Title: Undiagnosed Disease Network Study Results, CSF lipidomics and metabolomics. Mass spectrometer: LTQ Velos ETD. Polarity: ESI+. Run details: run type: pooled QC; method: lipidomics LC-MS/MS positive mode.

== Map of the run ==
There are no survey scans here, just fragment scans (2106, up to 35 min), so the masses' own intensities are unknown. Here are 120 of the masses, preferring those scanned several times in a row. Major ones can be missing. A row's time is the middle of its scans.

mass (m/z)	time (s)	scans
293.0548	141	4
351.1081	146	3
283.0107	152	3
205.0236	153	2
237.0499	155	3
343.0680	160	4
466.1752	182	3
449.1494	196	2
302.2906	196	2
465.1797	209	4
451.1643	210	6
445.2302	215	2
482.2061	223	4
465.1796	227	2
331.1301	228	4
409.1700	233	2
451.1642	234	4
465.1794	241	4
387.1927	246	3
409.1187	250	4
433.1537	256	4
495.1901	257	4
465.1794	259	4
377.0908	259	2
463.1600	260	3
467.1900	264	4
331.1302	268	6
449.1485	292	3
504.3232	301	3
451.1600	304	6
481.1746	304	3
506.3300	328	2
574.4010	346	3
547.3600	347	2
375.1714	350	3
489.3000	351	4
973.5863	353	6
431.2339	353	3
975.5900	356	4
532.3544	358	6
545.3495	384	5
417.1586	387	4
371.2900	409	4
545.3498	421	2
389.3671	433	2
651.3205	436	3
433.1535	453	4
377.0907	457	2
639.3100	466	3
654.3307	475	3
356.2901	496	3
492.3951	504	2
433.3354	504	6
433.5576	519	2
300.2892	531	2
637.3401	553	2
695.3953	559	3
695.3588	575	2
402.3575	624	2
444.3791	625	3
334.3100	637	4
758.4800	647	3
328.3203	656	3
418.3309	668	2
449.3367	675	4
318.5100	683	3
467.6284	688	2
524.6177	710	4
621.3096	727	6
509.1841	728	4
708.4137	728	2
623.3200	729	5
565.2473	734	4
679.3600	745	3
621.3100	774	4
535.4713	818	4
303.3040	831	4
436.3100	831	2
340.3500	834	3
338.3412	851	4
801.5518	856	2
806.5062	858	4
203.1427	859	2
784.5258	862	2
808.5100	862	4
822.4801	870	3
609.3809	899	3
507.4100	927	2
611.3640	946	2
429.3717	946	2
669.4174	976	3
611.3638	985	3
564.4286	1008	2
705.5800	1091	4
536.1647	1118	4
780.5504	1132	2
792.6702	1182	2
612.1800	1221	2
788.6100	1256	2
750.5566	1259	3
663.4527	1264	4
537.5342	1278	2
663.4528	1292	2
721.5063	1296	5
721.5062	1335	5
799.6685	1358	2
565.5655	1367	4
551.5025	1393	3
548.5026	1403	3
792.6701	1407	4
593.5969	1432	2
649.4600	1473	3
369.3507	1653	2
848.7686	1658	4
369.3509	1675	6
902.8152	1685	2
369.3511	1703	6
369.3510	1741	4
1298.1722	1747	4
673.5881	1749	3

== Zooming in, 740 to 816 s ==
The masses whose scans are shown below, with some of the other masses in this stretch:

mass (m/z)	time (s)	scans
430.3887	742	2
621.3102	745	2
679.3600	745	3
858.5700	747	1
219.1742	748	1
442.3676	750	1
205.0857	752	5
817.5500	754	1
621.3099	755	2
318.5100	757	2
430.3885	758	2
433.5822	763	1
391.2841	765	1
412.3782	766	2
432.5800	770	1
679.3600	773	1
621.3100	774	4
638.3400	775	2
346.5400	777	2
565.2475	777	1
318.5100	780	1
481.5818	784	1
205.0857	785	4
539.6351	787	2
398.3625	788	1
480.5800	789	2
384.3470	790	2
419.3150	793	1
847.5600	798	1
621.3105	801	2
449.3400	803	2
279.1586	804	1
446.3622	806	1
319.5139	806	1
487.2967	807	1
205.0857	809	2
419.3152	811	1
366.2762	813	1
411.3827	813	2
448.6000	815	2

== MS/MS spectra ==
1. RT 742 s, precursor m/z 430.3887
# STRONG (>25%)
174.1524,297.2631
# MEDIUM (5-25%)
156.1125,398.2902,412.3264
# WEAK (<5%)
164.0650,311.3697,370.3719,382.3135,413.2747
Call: Best ion formula, uncertain: C25H52NO4+. Some main peaks are unassigned, so the spectrum may be mixed.

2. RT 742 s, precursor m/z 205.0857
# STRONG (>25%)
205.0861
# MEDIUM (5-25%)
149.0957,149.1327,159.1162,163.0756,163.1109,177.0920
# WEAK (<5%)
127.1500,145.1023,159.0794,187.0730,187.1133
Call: Precursor loses CO to 177.0920, C2H2O to 163.0756, CH2O2 to 159.0794. Best ion formula, uncertain: C12H13O3+. A better scan would help confirm this.

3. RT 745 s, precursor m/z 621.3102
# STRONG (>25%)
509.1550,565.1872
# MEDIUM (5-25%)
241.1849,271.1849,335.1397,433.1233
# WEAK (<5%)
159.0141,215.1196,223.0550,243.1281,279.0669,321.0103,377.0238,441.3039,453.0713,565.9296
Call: Composition C33H51O7P2+; not identified further. A better scan would help confirm this. Some main peaks are unassigned, so the spectrum may be mixed.

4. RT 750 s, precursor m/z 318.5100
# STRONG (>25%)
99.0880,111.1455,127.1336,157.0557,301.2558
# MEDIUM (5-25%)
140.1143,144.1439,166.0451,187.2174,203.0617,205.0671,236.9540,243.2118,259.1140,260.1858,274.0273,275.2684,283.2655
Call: Unknown.

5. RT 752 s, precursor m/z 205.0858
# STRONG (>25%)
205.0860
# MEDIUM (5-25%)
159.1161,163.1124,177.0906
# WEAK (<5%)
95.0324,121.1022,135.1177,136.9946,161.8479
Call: Precursor loses CO to 177.0906. Best ion formula, uncertain: C12H13O3+. A better scan would help confirm this.

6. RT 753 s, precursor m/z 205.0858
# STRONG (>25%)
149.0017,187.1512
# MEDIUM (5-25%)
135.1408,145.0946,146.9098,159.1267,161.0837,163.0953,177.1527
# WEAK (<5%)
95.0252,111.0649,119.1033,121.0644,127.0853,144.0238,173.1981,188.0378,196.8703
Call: Best ion formula, uncertain: C12H13O3+. A better scan would help confirm this. Some main peaks are unassigned, so the spectrum may be mixed.

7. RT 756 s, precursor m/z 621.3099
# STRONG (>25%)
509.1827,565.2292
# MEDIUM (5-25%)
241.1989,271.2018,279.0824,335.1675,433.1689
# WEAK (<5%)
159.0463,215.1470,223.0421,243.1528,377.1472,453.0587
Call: Composition C33H51O7P2+; not identified further. A better scan would help confirm this. Some main peaks are unassigned, so the spectrum may be mixed.

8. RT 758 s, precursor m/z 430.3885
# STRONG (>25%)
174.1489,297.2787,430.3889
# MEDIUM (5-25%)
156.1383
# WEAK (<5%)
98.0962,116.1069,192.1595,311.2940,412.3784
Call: Ion C25H52NO4+, likely [M+H]+ of C25H51NO4; structure open. Class: Fatty Acyls.
Structure candidates for C25H51NO4 [M+H]+, most likely first:
- CCCCCCCCCCCCCCCC(=O)OC(C)CN(CC(C)O)CC(C)O (in silico) (17%)
- something else (83%)

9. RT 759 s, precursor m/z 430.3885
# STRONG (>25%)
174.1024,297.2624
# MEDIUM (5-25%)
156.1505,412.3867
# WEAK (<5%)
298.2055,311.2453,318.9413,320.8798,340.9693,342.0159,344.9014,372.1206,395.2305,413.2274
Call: Best ion formula, uncertain: C25H52NO4+.

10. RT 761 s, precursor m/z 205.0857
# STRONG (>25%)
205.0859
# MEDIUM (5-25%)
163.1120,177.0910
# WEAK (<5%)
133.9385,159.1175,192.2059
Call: Precursor loses CO to 177.0910. Best ion formula, uncertain: C12H13O3+.

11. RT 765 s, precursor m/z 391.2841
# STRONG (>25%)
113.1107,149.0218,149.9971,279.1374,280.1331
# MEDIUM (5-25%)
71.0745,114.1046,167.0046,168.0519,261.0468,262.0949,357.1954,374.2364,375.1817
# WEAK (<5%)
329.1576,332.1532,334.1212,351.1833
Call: Best ion formula, uncertain: C24H39O4+. Some main peaks are unassigned, so the spectrum may be mixed.

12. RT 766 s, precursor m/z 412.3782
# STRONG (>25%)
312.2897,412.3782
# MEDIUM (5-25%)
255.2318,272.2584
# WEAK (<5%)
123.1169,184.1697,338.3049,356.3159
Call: Ion C25H50NO3+, likely [M+H]+ of C25H49NO3; structure open. Class: Fatty Acyls.
Structure candidates for C25H49NO3 [M+H]+, most likely first:
- CCCCCCCCCCCCCC(=O)OCCN1C(C)(C)CC(O)CC1(C)C (in silico) (18%)
- something else (82%)

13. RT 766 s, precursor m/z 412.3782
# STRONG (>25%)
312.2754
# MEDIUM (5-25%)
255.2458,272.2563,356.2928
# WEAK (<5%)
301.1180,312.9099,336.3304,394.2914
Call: Best ion formula, uncertain: C25H50NO3+. A better scan would help confirm this. Some main peaks are unassigned, so the spectrum may be mixed.

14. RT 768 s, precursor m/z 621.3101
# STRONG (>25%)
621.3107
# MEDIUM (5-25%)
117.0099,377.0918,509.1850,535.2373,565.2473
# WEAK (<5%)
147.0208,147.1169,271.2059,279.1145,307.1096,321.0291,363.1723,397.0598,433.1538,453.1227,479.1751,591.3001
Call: Precursor loses CH2O to 591.3001, C4H8 to 565.2473. Ion C33H51O7P2+, likely [M+H]+ of C33H50O7P2; structure open. A better scan would help confirm this.
Structure candidates for C33H50O7P2 [M+H]+, most likely first:
- CC(C)(C)c1ccc(OP2OCC3(CO2)COP(=O)(Oc2ccc(C(C)(C)C)cc2C(C)(C)C)OC3)c(C(C)(C)C)c1 (29%)
- CC(C)(C)c1ccc(OP2(=O)OCC3(CO2)COP(=O)(c2ccc(C(C)(C)C)cc2C(C)(C)C)OC3)c(C(C)(C)C)c1 (in silico) (3%)
- something else (68%)

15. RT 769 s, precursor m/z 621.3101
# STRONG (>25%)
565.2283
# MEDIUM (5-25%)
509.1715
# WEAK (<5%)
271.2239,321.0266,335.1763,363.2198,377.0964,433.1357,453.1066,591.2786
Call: Composition C33H51O7P2+; not identified further. A better scan would help confirm this. Some main peaks are unassigned, so the spectrum may be mixed.

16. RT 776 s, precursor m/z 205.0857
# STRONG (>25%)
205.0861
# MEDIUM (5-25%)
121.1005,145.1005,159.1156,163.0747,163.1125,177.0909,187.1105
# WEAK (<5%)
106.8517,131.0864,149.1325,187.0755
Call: Precursor loses H2O to 187.0755, CO to 177.0909, C2H2O to 163.0747, C2H2O3 to 131.0864. Best ion formula, uncertain: C12H13O3+. A better scan would help confirm this.

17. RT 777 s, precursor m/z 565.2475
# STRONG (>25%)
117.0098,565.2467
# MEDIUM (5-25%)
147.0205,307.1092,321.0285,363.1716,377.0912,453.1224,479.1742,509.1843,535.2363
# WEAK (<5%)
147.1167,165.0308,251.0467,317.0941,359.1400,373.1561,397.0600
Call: Precursor loses CH2O to 535.2363, C4H8 to 509.1843. Low-mass fragments fit 147.1167 C11H15+.

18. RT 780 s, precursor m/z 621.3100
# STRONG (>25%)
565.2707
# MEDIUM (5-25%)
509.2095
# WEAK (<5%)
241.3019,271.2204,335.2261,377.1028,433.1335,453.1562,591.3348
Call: Composition C33H51O7P2+; not identified further. A better scan would help confirm this. Some main peaks are unassigned, so the spectrum may be mixed.

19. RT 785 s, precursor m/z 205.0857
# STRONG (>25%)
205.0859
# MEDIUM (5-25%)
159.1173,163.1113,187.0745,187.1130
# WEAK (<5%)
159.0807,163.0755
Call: Precursor loses H2O to 187.0745, C2H2O to 163.0755, CH2O2 to 159.0807. Best ion formula, uncertain: C12H13O3+.

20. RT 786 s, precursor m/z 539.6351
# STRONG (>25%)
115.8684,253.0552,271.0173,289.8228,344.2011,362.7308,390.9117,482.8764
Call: Likely inorganic or metal-containing ion.

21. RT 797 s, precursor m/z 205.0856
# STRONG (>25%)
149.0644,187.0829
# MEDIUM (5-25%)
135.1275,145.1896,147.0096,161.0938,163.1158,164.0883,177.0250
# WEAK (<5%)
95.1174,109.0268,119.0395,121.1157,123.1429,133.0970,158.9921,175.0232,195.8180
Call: Best ion formula, uncertain: C12H13O3+. A better scan would help confirm this. Some main peaks are unassigned, so the spectrum may be mixed.

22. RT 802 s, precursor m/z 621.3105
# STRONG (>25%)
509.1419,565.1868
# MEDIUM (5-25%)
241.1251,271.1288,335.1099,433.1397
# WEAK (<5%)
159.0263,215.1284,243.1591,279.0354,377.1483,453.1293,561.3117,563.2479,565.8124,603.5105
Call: Composition C33H51O7P2+; not identified further. A better scan would help confirm this. Some main peaks are unassigned, so the spectrum may be mixed.

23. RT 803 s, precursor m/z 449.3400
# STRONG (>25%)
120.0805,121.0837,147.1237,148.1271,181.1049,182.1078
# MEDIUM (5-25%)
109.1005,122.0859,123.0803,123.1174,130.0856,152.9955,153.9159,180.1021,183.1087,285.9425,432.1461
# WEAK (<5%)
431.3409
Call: Low-mass fragments fit 147.1237 C5H15N4O+, 123.1174 C9H15+, 123.0803 C8H11O+, 120.0805 C8H10N+, 109.1005 C8H13+. Possible markers: 120.0805 (phenylalanine immonium).

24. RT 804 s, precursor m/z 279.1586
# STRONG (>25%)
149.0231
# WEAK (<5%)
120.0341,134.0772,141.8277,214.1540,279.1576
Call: Ion C16H23O4+, likely [M+H]+ of C16H22O4; structure open.

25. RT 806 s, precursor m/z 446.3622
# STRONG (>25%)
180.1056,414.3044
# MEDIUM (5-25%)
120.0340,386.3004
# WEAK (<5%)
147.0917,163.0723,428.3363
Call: Best ion formula, uncertain: C28H48NO3+. Some main peaks are unassigned, so the spectrum may be mixed.

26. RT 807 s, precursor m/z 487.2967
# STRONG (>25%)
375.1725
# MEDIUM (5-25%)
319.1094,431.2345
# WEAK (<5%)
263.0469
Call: Precursor loses C4H8 to 431.2345. [M+H]+ of C29H43O4P; best candidate, uncertain: CC(C)(C)c1cc2c(c(C(C)(C)C)c1)OP(=O)(O)Oc1c(cc(C(C)(C)C)cc1C(C)(C)C)C2. Class: Organic phosphoric acids and derivatives.
Structure candidates for C29H43O4P [M+H]+, most likely first:
- CC(C)(C)c1cc2c(c(C(C)(C)C)c1)OP(=O)(O)Oc1c(cc(C(C)(C)C)cc1C(C)(C)C)C2 (54%)
- CC(C)(C)c1ccc2c(C(C)(C)C)c1Cc1c(C(C)(C)C)ccc(c1C(C)(C)C)OP(=O)(O)O2 (4%)
- COP1(=O)Oc2c(cc(C(C)(C)C)cc2C(C)(C)C)-c2cc(C(C)(C)C)cc(C(C)(C)C)c2O1 (4%)
- CC(C)(C)c1cc2c(c(C(C)(C)C)c1)Cc1c(cc(C(C)(C)C)cc1C(C)(C)C)OP(=O)(O)O2 (4%)
- something else (34%)

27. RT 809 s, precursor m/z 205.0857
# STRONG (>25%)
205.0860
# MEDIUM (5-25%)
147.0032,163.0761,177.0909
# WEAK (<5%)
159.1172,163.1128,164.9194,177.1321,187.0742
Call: Precursor loses H2O to 187.0742, CO to 177.0909, C2H2O to 163.0761. Best ion formula, uncertain: C12H13O3+. A better scan would help confirm this.

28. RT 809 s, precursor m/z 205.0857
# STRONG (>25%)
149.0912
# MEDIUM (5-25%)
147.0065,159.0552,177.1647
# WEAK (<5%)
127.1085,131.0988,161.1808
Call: Best ion formula, uncertain: C12H13O3+. A better scan would help confirm this. Some main peaks are unassigned, so the spectrum may be mixed.

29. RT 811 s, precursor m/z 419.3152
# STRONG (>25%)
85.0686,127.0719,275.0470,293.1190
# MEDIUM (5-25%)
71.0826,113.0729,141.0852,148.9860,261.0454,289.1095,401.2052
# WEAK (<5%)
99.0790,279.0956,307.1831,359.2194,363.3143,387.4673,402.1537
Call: Composition C26H43O4+; not identified further. A better scan would help confirm this. Some main peaks are unassigned, so the spectrum may be mixed.

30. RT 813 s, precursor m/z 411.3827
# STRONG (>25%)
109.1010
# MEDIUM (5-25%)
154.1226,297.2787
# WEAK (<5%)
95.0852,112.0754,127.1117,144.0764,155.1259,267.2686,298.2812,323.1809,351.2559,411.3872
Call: Best ion formula, uncertain: C26H51O3+. Class: Fatty Acyls.

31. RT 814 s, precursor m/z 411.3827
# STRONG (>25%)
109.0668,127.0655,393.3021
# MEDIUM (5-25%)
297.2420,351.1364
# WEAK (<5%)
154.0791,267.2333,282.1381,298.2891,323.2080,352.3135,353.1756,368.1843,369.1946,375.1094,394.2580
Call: Best ion formula, uncertain: C26H51O3+. A better scan would help confirm this. Some main peaks are unassigned, so the spectrum may be mixed.

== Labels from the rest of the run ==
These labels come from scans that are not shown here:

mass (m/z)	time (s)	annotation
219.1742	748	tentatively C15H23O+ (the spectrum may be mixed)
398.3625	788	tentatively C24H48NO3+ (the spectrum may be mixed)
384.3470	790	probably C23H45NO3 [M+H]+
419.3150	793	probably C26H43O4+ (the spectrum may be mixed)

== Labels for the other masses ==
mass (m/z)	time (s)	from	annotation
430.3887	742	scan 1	tentatively C25H52NO4+ (the spectrum may be mixed)
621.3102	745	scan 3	probably C33H51O7P2+ (the spectrum may be mixed)
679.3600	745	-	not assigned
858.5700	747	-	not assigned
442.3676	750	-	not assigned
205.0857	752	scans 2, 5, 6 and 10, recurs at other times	tentatively C12H13O3+ (perhaps background, or a peak's tail)
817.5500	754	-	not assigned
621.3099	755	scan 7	probably C33H51O7P2+ (the spectrum may be mixed)
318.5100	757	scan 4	not assigned
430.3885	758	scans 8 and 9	probably C25H51NO4 [M+H]+
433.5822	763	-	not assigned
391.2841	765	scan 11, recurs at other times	tentatively C24H39O4+ (the spectrum may be mixed) (perhaps background, or a peak's tail)
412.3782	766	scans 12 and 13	probably C25H49NO3 [M+H]+
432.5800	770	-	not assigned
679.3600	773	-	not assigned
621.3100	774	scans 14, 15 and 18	probably C33H50O7P2 [M+H]+
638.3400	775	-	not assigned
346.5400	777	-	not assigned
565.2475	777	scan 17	not assigned
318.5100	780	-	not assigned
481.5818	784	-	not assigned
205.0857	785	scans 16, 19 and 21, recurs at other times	tentatively C12H13O3+ (perhaps background, or a peak's tail)
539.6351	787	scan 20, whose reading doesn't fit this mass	not assigned
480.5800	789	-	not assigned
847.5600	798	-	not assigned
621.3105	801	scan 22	probably C33H51O7P2+ (the spectrum may be mixed)
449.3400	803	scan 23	not assigned
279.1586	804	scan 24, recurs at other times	probably C16H22O4 [M+H]+ (perhaps background, or a peak's tail)
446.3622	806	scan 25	tentatively C28H48NO3+ (the spectrum may be mixed)
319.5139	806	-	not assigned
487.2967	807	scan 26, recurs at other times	tentatively CC(C)(C)c1cc2c(c(C(C)(C)C)c1)OP(=O)(O)Oc1c(cc(C(C)(C)C)cc1C(C)(C)C)C2, C29H43O4P [M+H]+, usually a lab contaminant (perhaps background, or a peak's tail)
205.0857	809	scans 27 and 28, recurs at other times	tentatively C12H13O3+ (perhaps background, or a peak's tail)
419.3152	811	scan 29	probably C26H43O4+ (the spectrum may be mixed)
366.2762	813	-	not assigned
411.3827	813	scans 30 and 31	tentatively C26H51O3+
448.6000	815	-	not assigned